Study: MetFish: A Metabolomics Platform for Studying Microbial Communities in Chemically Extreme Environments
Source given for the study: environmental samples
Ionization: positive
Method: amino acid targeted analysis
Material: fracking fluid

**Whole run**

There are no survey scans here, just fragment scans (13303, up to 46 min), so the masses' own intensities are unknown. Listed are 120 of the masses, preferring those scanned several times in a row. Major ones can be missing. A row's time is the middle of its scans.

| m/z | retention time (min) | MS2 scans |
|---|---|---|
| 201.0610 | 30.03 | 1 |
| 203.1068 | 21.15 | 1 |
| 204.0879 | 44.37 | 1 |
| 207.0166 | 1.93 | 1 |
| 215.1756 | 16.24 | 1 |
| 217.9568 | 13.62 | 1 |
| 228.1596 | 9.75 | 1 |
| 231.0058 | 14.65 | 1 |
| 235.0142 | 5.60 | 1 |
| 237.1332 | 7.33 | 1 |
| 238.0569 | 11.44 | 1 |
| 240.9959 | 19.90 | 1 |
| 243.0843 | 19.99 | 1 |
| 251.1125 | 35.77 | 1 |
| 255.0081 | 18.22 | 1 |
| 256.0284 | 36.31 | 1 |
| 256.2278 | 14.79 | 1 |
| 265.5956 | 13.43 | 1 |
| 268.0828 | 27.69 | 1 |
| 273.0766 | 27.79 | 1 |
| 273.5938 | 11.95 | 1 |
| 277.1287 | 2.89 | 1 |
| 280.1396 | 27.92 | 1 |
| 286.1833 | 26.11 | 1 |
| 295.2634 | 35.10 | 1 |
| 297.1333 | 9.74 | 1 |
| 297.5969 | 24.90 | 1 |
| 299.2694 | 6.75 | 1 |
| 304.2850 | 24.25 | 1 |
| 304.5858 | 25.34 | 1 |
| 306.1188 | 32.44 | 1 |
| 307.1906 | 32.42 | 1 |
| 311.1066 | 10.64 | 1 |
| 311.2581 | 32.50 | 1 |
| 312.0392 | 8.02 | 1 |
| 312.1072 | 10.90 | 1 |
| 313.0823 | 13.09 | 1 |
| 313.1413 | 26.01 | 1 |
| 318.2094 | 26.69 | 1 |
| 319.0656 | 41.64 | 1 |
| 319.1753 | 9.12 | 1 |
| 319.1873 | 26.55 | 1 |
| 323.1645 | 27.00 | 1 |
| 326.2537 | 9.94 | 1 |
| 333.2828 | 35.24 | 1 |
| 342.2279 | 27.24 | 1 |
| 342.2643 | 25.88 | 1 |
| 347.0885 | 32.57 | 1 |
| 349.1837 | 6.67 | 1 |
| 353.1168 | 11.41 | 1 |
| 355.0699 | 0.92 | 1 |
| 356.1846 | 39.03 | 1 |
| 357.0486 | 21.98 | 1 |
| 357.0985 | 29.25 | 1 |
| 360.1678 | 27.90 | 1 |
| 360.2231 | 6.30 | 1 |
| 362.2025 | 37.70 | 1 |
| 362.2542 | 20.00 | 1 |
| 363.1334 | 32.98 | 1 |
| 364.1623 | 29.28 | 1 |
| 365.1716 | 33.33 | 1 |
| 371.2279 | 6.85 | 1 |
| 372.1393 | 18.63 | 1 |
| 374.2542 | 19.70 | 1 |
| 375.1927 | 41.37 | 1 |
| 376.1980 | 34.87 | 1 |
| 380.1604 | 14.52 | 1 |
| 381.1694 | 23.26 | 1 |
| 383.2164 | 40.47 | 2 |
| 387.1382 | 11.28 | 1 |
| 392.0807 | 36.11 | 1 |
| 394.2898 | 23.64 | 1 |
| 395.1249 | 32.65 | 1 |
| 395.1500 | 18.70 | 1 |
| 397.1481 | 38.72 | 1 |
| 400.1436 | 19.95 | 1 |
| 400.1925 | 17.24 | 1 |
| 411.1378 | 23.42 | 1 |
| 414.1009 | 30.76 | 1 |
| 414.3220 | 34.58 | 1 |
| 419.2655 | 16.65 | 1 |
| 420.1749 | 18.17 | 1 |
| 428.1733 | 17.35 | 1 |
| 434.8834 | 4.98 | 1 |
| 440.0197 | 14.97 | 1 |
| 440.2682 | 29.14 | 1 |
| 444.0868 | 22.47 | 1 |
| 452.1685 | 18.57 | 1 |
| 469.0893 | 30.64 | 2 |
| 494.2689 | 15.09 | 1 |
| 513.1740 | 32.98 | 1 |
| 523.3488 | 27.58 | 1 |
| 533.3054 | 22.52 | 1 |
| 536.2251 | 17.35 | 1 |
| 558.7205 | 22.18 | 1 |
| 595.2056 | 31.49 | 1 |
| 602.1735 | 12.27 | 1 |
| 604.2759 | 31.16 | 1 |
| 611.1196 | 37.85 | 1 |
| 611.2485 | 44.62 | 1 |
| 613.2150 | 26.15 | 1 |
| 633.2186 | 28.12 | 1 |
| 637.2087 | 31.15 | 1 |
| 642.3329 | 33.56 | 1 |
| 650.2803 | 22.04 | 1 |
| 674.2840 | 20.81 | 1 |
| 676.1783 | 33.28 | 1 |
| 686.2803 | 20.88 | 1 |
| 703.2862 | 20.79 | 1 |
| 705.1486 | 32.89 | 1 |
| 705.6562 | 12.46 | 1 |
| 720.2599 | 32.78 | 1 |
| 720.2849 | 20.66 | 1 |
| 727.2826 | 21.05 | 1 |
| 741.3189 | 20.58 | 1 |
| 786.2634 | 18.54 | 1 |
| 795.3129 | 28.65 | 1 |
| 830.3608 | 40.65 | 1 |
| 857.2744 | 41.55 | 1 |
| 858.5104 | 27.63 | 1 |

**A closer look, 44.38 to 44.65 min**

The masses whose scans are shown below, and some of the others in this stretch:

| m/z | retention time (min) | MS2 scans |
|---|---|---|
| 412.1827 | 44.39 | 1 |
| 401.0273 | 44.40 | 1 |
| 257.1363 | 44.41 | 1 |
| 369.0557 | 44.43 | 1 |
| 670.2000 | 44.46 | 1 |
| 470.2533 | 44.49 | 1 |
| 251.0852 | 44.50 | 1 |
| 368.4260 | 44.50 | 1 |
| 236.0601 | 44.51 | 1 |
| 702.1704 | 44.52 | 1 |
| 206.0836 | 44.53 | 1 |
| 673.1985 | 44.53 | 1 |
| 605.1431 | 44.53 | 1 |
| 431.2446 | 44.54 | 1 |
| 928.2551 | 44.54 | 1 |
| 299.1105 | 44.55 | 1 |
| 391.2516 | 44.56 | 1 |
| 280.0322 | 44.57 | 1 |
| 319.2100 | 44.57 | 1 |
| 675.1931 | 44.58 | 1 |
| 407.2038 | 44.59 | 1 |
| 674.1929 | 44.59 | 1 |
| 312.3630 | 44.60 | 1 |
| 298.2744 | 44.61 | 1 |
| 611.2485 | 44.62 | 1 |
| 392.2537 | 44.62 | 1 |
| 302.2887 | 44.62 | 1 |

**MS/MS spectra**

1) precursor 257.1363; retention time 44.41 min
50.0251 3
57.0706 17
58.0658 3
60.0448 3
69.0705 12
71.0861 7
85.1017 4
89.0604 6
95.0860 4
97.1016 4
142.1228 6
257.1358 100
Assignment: Low-mass fragments fit 97.1016 C7H13+, 95.0860 C7H11+, 89.0604 C4H9O2+, 85.1017 C6H13+, 71.0861 C5H11+, 69.0705 C5H9+, 60.0448 C2H6NO+, 58.0658 C3H8N+, 57.0706 C4H9+. Often a marker: 89.0604 (polyethylene glycol unit); isomers are possible. Formula: undetermined. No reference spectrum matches.

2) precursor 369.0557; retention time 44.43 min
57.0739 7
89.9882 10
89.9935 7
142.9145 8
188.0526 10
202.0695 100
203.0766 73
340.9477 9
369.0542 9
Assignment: Likely formula C19H16N2S3 ([M+H]+, ion C19H17N2S3+). Estimated probability 0.75. Class: Benzothiazoles.
Peak assignments: 369.0542: precursor | 203.0766: C12H13NS+• | 202.0695: C12H12NS+

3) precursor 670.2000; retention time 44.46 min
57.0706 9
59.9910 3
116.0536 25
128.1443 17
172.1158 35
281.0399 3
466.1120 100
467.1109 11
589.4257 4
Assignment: Low-mass fragments fit 128.1443 C8H18N+, 57.0706 C4H9+. Formula: undetermined. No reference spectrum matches.

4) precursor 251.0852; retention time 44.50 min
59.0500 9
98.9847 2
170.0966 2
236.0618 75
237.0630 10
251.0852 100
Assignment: [M+H]+ of C12H14N2O2S: Dansylamide, CN(C)c1cccc2c(S(N)(=O)=O)cccc12, or an isomer much like it. Estimated probability 0.97. Class: Naphthalenes.
Candidates for C12H14N2O2S [M+H]+, with the chance of each: 0.48 Dansylamide, CN(C)c1cccc2c(S(N)(=O)=O)cccc12 | 0.52 something else
Peak assignments: 251.0852: precursor | 236.0618: C11H12N2O2S+• | 59.0500: C3H7O+

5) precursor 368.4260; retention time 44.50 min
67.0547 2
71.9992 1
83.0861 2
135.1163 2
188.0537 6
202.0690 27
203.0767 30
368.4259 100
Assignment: Low-mass fragments fit 83.0861 C6H11+, 67.0547 C5H7+. Formula: undetermined. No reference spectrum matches.

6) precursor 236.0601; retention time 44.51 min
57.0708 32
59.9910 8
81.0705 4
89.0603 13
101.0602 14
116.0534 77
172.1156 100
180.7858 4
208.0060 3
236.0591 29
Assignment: Low-mass fragments fit 101.0602 C5H9O2+, 89.0603 C4H9O2+, 57.0708 C4H9+. Formula: undetermined. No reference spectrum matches.

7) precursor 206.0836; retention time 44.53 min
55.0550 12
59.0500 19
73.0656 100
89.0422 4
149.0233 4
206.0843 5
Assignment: Low-mass fragments fit 73.0656 C4H9O+, 59.0500 C3H7O+, 55.0550 C4H7+. Formula: undetermined. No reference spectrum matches.

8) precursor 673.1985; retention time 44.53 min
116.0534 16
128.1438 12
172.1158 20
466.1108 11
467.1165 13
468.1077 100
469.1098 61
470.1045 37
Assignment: Low-mass fragments fit 128.1438 C8H18N+. Formula: undetermined. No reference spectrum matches.

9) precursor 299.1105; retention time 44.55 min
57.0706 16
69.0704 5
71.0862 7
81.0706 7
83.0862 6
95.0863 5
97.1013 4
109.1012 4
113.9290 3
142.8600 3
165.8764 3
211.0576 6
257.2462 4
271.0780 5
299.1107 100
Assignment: Best ion formula, uncertain: C12H20NaO7+. This spectrum alone may not be enough to confirm it. Estimated probability 0.76.
Candidates for C12H20O7 [M+Na]+, with the chance of each: 0.35 Triethyl citrate, CCOC(=O)CC(O)(CC(=O)OCC)C(=O)OCC | 0.65 something else
Peak assignments: 299.1107: precursor | 109.1012: C8H13+ | 97.1013: C7H13+ | 95.0863: C7H11+ | 83.0862: C6H11+ | 81.0706: C6H9+ | 71.0862: C5H11+ | 69.0704: C5H9+ | 57.0706: C4H9+

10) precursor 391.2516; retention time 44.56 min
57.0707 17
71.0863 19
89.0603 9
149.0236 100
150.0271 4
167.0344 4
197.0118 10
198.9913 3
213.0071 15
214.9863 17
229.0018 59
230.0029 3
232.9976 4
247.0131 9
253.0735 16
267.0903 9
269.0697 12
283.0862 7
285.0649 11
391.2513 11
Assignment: Low-mass fragments fit 89.0603 C4H9O2+, 71.0863 C5H11+, 57.0707 C4H9+. Formula: undetermined. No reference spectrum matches.

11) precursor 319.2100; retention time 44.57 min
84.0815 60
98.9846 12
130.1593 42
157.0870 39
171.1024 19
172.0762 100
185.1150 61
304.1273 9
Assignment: Low-mass fragments fit 130.1593 C8H20N+, 84.0815 C5H10N+. Often a marker: 84.0815 (lysine or pipecolate immonium); isomers are possible. Formula: undetermined. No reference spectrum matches.

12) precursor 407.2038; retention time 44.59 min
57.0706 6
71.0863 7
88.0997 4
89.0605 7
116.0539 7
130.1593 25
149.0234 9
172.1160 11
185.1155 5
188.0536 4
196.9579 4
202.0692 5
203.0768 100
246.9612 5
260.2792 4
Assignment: Low-mass fragments fit 130.1593 C8H20N+, 89.0605 C4H9O2+, 71.0863 C5H11+, 57.0706 C4H9+. Formula: undetermined. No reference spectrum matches.

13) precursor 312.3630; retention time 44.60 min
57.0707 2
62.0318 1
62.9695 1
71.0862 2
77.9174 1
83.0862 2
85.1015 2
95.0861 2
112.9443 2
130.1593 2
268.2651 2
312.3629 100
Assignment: The ion is C21H46N+. Estimated probability 0.96.
Peak assignments: 312.3629: precursor | 130.1593: C8H20N+ | 85.1015: C6H13+ | 83.0862: C6H11+ | 71.0862: C5H11+ | 57.0707: C4H9+

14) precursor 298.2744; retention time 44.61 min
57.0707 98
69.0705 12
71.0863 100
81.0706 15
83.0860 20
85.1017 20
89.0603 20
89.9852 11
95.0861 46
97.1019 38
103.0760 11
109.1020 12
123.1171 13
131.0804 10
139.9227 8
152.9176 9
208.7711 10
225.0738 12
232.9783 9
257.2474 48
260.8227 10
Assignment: The ion is C18H36NO2+. Estimated probability 1.00.
Peak assignments: 123.1171: C9H15+ | 109.1020: C8H13+ | 103.0760: C5H11O2+ | 97.1019: C7H13+ | 95.0861: C7H11+ | 85.1017: C6H13+ | 83.0860: C6H11+ | 81.0706: C6H9+ | 71.0863: C5H11+ | 69.0705: C5H9+ | 57.0707: C4H9+

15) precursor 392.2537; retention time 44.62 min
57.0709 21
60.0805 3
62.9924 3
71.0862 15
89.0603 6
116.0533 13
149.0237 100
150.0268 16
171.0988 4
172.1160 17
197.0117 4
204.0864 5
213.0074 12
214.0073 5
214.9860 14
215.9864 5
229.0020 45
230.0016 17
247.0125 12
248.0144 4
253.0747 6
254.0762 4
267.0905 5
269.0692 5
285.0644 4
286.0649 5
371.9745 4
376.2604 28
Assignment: Low-mass fragments fit 89.0603 C4H9O2+, 71.0862 C5H11+. Formula: undetermined. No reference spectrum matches.

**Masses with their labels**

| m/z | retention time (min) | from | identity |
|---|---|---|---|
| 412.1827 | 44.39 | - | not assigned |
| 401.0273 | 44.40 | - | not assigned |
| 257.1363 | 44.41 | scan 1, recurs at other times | not assigned (perhaps background, or a peak's tail) |
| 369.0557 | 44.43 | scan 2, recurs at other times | probably C19H16N2S3 [M+H]+ (perhaps background, or a peak's tail) |
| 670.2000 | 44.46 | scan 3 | not assigned |
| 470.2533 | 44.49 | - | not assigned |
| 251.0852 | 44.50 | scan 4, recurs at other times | Dansylamide or an isomer, C12H14N2O2S [M+H]+ (perhaps background, or a peak's tail) |
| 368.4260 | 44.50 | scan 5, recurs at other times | not assigned (perhaps background, or a peak's tail) |
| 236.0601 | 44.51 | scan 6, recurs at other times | not assigned (perhaps background, or a peak's tail) |
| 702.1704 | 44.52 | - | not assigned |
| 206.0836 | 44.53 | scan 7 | not assigned |
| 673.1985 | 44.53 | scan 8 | not assigned |
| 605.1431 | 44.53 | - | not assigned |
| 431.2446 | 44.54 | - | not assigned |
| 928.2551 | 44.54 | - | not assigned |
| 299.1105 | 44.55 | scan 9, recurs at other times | tentatively C12H20NaO7+ (perhaps background, or a peak's tail) |
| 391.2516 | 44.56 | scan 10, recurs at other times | not assigned (perhaps background, or a peak's tail) |
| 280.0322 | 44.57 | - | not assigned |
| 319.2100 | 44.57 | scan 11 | not assigned |
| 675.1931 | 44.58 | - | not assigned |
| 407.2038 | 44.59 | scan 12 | not assigned |
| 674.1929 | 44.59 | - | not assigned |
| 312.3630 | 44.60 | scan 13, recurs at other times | C21H46N+ (perhaps background, or a peak's tail) |
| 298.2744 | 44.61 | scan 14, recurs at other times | C18H36NO2+ (perhaps background, or a peak's tail) |
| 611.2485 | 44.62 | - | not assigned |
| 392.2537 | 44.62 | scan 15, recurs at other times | not assigned (perhaps background, or a peak's tail) |
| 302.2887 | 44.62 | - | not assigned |